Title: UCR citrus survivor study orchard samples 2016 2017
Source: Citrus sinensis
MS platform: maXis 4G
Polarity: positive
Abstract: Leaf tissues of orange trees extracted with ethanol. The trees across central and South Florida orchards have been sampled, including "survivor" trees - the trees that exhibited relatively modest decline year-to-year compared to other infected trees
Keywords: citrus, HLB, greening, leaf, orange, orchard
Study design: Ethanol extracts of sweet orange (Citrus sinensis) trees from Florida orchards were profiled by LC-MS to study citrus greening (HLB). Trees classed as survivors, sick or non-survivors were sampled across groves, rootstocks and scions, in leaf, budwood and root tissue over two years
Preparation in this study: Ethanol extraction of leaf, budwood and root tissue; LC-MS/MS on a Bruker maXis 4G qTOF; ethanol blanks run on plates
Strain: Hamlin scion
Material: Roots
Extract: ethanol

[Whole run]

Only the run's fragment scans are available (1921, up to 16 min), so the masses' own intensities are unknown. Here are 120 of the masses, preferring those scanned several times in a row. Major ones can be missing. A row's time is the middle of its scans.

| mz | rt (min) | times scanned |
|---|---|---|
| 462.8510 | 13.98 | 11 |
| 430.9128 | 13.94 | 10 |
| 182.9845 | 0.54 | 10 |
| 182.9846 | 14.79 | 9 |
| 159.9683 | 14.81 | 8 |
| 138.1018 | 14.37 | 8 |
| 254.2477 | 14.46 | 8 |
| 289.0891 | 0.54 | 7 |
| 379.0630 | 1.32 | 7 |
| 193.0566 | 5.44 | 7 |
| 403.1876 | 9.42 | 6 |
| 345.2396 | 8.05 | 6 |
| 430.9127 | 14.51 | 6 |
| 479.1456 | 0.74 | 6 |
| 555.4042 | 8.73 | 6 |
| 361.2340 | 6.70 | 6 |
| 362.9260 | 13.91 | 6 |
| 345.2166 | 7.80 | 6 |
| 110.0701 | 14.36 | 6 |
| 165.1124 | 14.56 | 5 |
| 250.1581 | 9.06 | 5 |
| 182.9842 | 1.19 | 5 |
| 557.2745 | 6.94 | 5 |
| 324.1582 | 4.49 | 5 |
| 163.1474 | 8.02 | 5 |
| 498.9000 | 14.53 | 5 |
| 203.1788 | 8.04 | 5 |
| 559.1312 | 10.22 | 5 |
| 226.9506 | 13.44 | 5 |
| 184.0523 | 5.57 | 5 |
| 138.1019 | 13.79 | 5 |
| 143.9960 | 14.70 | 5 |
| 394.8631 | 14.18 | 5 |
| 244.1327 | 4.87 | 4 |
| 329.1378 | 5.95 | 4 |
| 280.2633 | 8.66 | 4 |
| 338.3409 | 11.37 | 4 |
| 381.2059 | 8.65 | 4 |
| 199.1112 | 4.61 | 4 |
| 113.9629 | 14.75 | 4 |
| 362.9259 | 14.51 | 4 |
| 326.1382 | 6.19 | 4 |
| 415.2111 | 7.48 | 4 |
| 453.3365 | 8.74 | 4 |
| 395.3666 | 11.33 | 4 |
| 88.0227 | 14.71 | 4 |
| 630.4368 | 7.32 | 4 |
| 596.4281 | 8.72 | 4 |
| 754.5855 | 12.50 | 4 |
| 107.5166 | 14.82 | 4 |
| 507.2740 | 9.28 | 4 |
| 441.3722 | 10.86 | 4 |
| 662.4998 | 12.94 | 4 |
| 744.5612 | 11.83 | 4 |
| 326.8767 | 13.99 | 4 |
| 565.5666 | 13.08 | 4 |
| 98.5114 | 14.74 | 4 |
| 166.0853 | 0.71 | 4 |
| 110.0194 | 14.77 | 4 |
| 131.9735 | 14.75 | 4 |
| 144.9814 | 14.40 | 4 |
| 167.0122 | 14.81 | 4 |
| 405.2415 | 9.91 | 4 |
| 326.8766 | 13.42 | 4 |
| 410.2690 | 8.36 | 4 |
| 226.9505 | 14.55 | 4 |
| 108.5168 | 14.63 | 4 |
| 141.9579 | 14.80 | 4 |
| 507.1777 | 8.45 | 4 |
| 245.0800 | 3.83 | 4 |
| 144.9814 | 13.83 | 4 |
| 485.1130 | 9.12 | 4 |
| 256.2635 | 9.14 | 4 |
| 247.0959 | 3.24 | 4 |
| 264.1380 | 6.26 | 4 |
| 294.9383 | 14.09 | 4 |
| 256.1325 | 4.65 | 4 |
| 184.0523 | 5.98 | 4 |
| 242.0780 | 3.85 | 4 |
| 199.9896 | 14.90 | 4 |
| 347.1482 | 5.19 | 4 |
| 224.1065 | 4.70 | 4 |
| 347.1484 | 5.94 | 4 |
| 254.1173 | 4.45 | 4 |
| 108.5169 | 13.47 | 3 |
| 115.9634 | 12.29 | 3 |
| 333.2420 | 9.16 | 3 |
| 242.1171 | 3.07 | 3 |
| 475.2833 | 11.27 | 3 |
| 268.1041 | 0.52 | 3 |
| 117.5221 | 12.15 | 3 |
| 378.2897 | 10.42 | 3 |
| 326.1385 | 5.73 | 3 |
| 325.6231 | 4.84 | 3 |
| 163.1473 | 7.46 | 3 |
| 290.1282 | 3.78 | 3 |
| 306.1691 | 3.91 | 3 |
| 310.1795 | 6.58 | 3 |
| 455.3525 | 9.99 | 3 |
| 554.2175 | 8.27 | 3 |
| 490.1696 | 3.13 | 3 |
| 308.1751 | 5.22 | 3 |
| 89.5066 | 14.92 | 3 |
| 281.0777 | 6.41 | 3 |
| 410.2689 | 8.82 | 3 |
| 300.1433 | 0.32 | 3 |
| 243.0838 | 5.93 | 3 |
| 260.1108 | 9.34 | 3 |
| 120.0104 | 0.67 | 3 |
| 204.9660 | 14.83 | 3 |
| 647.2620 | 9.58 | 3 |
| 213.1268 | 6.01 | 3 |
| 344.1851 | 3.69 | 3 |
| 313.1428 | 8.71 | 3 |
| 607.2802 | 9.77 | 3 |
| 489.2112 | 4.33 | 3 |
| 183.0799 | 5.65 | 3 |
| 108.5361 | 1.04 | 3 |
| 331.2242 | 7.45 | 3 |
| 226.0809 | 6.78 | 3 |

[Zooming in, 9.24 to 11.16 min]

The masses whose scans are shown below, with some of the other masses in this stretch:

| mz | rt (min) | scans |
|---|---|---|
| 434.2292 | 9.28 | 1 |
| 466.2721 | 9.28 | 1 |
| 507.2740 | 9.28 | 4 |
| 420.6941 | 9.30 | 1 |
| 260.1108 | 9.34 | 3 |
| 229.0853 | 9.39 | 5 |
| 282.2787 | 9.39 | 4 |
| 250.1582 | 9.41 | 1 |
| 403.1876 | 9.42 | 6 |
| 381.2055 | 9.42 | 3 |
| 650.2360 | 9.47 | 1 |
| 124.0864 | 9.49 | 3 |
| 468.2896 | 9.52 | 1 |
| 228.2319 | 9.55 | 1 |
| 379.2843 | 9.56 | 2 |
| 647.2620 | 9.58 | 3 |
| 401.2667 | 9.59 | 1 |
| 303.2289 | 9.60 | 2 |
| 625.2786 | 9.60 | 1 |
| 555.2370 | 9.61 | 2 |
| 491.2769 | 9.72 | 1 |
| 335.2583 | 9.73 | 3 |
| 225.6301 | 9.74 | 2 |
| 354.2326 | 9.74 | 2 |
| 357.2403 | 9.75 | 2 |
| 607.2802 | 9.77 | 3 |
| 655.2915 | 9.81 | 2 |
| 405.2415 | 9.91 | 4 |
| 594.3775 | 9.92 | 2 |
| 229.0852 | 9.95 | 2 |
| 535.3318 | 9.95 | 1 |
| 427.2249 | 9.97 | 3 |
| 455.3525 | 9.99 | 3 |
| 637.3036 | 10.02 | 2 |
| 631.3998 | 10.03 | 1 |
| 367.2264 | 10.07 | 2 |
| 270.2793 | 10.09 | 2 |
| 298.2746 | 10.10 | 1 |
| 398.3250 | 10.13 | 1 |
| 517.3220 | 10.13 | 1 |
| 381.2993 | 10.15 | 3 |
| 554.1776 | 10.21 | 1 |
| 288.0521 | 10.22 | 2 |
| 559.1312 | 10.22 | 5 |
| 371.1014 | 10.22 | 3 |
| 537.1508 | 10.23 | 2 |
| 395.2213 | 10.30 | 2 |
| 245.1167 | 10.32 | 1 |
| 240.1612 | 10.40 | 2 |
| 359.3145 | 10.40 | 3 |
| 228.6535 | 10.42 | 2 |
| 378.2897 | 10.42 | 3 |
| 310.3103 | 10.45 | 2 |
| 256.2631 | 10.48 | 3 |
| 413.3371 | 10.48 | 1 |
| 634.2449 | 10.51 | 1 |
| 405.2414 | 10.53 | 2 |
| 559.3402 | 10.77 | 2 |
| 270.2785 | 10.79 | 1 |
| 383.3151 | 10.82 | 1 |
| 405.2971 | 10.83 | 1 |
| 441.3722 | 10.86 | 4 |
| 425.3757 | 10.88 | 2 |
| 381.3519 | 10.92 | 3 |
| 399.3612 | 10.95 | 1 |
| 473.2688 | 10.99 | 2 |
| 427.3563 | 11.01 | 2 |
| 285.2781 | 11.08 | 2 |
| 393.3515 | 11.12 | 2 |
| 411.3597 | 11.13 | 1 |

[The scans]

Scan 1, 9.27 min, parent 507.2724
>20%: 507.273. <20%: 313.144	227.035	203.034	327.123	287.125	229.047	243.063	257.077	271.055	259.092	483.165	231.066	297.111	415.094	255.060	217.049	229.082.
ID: No formula scored well. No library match.

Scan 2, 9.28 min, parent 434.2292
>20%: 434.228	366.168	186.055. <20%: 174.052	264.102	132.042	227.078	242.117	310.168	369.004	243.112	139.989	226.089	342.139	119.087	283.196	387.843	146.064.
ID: Neutral losses: C5H8 to 366.168. No formula scored well. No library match.

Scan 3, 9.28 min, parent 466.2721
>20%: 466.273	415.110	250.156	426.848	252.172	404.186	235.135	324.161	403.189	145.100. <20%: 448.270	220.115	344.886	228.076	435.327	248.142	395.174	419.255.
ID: No formula scored well. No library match.

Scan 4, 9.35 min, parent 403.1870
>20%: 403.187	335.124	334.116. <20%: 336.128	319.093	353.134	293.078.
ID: Ion C24H28NaO4+, likely [M+Na]+ of C24H28O4; structure open. Confidence 0.98.
Peaks:
  319.093: C18H16NaO4+
  335.124: C19H20NaO4+
  403.187: precursor
Structure candidates for C24H28O4 [M+Na]+, most likely first:
  Ponfolin, C=CC(C)(C)Oc1c2c(c(C(C)(C)C=C)c3oc(=O)ccc13)OC(C)(C)C=C2 0.26
  Clausarin, C=CC(C)(C)c1cc2c(O)c3c(c(C(C)(C)C=C)c2oc1=O)OC(C)(C)C=C3 0.04
  not listed 0.70

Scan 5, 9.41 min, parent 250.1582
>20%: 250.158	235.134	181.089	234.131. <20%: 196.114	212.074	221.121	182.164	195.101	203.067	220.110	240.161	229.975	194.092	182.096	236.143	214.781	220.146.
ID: Ion C18H20N+, likely [M+H]+ of C18H19N; structure open.

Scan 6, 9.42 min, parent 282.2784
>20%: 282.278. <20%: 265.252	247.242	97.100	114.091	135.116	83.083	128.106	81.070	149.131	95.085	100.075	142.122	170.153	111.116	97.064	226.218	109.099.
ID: A weak lead: FA 18:1 amide, C18H35NO, [M+H]+. Confidence 0.51.
Peaks:
  81.070: C6H9+
  95.085: C7H11+
  97.064: C6H9O+
  97.100: C7H13+
  100.075: C5H10NO+
  111.116: C8H15+
  114.091: C6H12NO+
  128.106: C7H14NO+
  135.116: C10H15+
  142.122: C8H16NO+
  149.131: C11H17+
  170.153: C10H20NO+
  226.218: C14H28NO+
  247.242: C18H31+
  265.252: C18H33O+
  282.278: precursor

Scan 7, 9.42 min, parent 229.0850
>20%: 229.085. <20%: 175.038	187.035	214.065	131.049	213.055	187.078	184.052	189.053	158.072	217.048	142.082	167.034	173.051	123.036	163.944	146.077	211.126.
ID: Best ion formula, uncertain: C14H13O3+.

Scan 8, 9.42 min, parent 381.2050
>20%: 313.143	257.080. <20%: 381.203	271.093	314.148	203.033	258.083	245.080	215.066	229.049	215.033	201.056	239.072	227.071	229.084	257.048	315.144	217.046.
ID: Elutes with scan 4, and together they fit one molecule, C24H28O4, as [M+Na]+ there and [M+H]+ here. The ion is then C24H29O4+.
Peaks:
  203.033: C11H7O4+
  215.033: C12H7O4+
  229.049: C13H9O4+
  245.080: C14H13O4+
  257.080: C15H13O4+
  313.143: C19H21O4+
  381.203: precursor
Structure candidates for C24H28O4 [M+H]+, most likely first:
  Ponfolin, C=CC(C)(C)Oc1c2c(c(C(C)(C)C=C)c3oc(=O)ccc13)OC(C)(C)C=C2 0.48
  Clausarin, C=CC(C)(C)c1cc2c(O)c3c(c(C(C)(C)C=C)c2oc1=O)OC(C)(C)C=C3 0.06
  not listed 0.46

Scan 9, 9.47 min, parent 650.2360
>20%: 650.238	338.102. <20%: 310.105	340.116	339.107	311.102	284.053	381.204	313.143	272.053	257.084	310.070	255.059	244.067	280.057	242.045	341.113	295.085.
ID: Ion C38H36NO9+, likely [M+H]+ of C38H35NO9; structure open. Confidence 0.72.
Peaks:
  242.045: C13H8NO4+
  244.067: C6H14NO9+
  272.053: C14H10NO5+
  284.053: C15H10NO5+
  310.070: C17H12NO5+
  310.105: C18H16NO4+
  313.143: C19H21O4+
  338.102: C19H16NO5+
  340.116: C19H18NO5+
  381.204: C24H29O4+
  650.238: precursor

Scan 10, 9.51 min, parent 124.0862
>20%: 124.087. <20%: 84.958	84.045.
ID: Best ion formula, uncertain: C6H10N3+. This scan alone may not settle the call.

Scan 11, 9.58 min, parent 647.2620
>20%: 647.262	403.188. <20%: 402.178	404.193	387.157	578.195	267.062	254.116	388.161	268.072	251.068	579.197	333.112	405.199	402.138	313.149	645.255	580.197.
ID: Ion C38H40NaO8+, likely [M+Na]+ of C38H40O8; structure open. Confidence 0.96. Class: Coumarins and derivatives.
Peaks:
  267.062: C14H12NaO4+
  647.262: precursor
Structure candidates for C38H40O8 [M+Na]+, most likely first:
  C=CC(C)(C)c1cc2c(OC3c4c(ccc5ccc(=O)oc45)OC(C)(C)C3O)c3c(c(C(C)(C)C=C)c2oc1=O)OC(C)(C)C=C3 0.30
  not listed 0.70

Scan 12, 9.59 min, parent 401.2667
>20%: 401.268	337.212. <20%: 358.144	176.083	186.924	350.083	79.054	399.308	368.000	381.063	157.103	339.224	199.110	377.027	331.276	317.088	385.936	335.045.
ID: Best ion formula, uncertain: C23H38NaO4+. This ion alone may not settle the call.

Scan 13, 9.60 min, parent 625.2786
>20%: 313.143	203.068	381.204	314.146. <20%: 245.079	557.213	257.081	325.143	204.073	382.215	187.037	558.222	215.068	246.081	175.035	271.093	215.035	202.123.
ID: Elutes with scan 11, and together they fit one molecule, C38H40O8, as [M+Na]+ there and [M+H]+ here. So this ion is probably C38H41O8+.
Peaks:
  187.037: C11H7O3+
  203.068: C12H11O3+
  215.035: C12H7O4+
  215.068: C13H11O3+
  245.079: C14H13O4+
  257.081: C15H13O4+
  313.143: C19H21O4+
  325.143: C20H21O4+
  381.204: C24H29O4+
  557.213: C33H33O8+

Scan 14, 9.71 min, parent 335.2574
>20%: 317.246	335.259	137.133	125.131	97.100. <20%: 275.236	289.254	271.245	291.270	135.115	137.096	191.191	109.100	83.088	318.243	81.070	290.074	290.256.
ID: The ion is C21H35O3+. Confidence 0.95.
Peaks:
  81.070: C6H9+
  109.100: C8H13+
  125.131: C9H17+
  137.096: C9H13O+
  137.133: C10H17+
  275.236: C19H31O+
  289.254: C20H33O+
  291.270: C20H35O+
  317.246: C21H33O2+
  335.259: precursor

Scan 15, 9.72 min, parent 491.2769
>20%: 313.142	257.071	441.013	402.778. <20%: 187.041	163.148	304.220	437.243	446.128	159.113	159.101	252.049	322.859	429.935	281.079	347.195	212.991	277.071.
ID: Neutral losses: 3 H2O to 437.243. By mass alone: 163.148 C12H19+. No formula scored well. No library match.

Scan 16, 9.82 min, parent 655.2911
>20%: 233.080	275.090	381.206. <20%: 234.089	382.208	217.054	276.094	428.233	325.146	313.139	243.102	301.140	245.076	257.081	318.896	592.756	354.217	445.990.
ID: Best ion formula, uncertain: C39H43O9+. Confidence 0.58.
Peaks:
  217.054: C5H13O9+
  233.080: C13H13O4+
  243.102: C15H15O3+
  257.081: C15H13O4+
  275.090: C15H15O5+
  325.146: C13H25O9+
  381.206: C24H29O4+
Structure candidates for C39H42O9 [M+H]+, most likely first:
  C=CC(C)(C)c1cc2c(OC3c4c(cc(OC)c5ccc(=O)oc45)OC(C)(C)C3O)c3c(c(C(C)(C)C=C)c2oc1=O)OC(C)(C)C=C3 (in silico) 0.15
  not listed 0.85

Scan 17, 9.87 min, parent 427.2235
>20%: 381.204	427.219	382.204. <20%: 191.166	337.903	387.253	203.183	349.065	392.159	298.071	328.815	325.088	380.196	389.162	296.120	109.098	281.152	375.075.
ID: Neutral losses: CH3NO to 382.204. Ranked ion formulas (unconfirmed): C24H31N2O5+ 0.14. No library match.

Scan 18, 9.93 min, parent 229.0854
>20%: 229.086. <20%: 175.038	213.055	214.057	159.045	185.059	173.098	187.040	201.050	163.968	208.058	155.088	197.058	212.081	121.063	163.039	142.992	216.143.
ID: The ion is C14H13O3+. Confidence 0.97.
Peaks:
  159.045: C10H7O2+
  163.039: C9H7O3+
  175.038: C10H7O3+
  185.059: C12H9O2+
  187.040: C11H7O3+
  197.058: C13H9O2+
  213.055: C13H9O3+
  229.086: precursor

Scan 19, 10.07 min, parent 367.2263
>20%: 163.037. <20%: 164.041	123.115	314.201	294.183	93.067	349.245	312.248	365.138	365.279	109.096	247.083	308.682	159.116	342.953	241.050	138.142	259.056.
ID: Ion C24H31O3+, likely [M+H]+ of C24H30O3; structure open. Some main peaks are unassigned, so the spectrum may be mixed.

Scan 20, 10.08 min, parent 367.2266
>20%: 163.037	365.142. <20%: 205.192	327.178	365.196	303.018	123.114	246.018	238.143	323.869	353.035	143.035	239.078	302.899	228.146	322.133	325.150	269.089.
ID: The ion is C24H31O3+. Confidence 0.91.
Peaks:
  163.037: C9H7O3+
Structure candidates for C24H30O3 [M+H]+, most likely first:
  CC(C)=CCCC(C)=CCCC(C)=CCOc1cc2ccccc2oc1=O 0.04
  Umbelliprenin, CC(C)=CCCC(C)=CCCC(C)=CCOc1ccc2ccc(=O)oc2c1 0.03
  6-farnesyloxycoumarin, CC(C)=CCCC(C)=CCCC(C)=CCOc1ccc2oc(=O)ccc2c1 0.03
  not listed 0.90

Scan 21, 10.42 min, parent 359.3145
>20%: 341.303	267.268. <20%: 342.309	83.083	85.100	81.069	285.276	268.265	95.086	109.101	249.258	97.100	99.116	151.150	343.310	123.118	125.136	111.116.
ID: The ion is C21H43O4+. Confidence 1.00. Class: Glycerolipids.
Peaks:
  81.069: C6H9+
  85.100: C6H13+
  95.086: C7H11+
  97.100: C7H13+
  99.116: C7H15+
  109.101: C8H13+
  249.258: C18H33+
  267.268: C18H35O+
  285.276: C18H37O2+
  341.303: C21H41O3+

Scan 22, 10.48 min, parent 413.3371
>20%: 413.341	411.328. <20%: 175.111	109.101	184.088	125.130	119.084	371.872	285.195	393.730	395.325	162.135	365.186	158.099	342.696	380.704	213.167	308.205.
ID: Best ion formula, uncertain: C28H45O2+. This scan alone may not settle the call.

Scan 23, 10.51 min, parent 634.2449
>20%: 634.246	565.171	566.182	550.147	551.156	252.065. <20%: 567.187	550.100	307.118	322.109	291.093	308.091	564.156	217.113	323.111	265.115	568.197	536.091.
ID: Neutral losses: C5H8 to 566.182. Ranked ion formulas (unconfirmed): C38H36NO8+ 0.11. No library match.

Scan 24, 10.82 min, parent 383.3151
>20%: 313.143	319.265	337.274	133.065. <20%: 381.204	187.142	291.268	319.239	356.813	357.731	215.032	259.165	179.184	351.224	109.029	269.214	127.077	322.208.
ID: Best ion formula, uncertain: C23H43O4+. This scan alone may not settle the call. Some main peaks are unassigned, so the spectrum may be mixed.

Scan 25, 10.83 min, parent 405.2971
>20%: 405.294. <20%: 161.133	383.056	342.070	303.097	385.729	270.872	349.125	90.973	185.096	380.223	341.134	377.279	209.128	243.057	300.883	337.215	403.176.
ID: Best ion formula, uncertain: C23H42NaO4+. This ion alone may not settle the call.

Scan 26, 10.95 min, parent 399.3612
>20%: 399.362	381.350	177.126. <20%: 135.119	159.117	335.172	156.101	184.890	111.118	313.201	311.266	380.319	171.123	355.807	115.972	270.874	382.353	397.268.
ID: Best ion formula, uncertain: C28H47O+.

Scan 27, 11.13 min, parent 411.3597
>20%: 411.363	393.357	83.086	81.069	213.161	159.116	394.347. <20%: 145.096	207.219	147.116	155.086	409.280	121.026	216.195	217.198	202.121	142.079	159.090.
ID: By mass alone: 155.086 C12H11+, 145.096 C6H13N2O2+, 83.086 C6H11+. No formula scored well. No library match.

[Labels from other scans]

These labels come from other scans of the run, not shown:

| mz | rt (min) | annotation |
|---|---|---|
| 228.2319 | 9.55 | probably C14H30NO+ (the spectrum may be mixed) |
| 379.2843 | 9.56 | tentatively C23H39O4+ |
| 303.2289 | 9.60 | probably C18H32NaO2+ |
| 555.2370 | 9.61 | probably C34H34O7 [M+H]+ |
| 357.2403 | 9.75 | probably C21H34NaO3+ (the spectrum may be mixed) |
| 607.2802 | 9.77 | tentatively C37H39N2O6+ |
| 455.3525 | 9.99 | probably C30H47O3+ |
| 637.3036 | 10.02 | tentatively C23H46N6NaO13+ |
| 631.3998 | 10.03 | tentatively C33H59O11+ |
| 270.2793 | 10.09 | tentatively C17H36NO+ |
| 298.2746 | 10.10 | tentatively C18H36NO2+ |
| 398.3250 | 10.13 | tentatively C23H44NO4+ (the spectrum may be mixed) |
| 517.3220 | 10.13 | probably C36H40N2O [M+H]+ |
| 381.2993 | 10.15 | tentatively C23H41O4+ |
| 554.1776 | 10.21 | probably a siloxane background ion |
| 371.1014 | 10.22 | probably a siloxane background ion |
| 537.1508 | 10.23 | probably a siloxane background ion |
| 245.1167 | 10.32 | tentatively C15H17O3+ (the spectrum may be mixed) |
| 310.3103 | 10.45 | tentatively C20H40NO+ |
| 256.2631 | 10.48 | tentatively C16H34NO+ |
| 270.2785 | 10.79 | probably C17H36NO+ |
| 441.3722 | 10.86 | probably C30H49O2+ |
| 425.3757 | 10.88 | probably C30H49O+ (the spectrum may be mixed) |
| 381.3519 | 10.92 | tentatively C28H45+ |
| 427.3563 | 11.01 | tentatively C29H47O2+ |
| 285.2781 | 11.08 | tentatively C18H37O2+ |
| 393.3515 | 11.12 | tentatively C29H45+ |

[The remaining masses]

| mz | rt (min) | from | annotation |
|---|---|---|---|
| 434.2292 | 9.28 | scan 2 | unlabelled |
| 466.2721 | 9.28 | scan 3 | unlabelled |
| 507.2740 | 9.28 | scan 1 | unlabelled |
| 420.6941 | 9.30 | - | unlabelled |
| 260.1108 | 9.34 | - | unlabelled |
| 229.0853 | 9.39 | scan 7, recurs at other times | tentatively C14H13O3+ (perhaps background, or a peak's tail) |
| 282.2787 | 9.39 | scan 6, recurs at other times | tentatively FA 18:1 amide, C18H35NO [M+H]+, usually a lab contaminant (perhaps background, or a peak's tail) |
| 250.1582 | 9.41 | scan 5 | probably C18H19N [M+H]+ |
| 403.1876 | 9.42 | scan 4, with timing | probably [M+Na]+ of the molecule that gives 381.2055 (C24H28O4) |
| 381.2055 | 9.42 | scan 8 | probably C24H28O4 [M+H]+ |
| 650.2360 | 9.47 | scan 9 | probably C38H35NO9 [M+H]+ |
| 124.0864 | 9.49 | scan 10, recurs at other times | tentatively C6H10N3+ (perhaps background, or a peak's tail) |
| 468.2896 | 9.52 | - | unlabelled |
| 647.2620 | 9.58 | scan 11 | probably C38H40O8 [M+Na]+ |
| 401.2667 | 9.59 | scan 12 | tentatively C23H38NaO4+ |
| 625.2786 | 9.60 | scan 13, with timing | probably [M+H]+ of the molecule that gives 647.2620 (C38H40O8) |
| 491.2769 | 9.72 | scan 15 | unlabelled |
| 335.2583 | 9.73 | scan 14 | C21H35O3+ |
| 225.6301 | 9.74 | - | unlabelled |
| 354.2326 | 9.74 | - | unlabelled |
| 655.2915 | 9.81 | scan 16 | tentatively C39H43O9+ |
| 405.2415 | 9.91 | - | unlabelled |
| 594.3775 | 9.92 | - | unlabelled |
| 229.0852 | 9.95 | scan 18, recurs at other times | C14H13O3+ (perhaps background, or a peak's tail) |
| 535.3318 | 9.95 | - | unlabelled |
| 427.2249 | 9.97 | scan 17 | unlabelled |
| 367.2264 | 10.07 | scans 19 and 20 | probably C24H30O3 [M+H]+ (the spectrum may be mixed) |
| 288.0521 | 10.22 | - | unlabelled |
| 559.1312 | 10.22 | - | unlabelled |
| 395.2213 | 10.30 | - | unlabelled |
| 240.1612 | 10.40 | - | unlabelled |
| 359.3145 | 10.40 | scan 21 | C21H43O4+ |
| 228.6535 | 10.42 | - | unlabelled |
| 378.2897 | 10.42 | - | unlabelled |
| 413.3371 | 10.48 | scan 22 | tentatively C28H45O2+ |
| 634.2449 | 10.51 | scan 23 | unlabelled |
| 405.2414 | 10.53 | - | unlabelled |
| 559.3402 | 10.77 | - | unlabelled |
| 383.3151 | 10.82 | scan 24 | tentatively C23H43O4+ (the spectrum may be mixed) |
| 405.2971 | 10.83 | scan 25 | tentatively C23H42NaO4+ |
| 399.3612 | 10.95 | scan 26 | tentatively C28H47O+ |
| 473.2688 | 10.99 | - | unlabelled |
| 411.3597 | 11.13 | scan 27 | unlabelled |

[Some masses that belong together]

- At 9.42 min, 2 masses probably come from one molecule, C24H28O4: 381.2055 [M+H]+ and 403.1876 [M+Na]+.
- At 9.58 min, 2 masses probably come from one molecule, C38H40O8: 647.2620 [M+Na]+ and 625.2786 [M+H]+.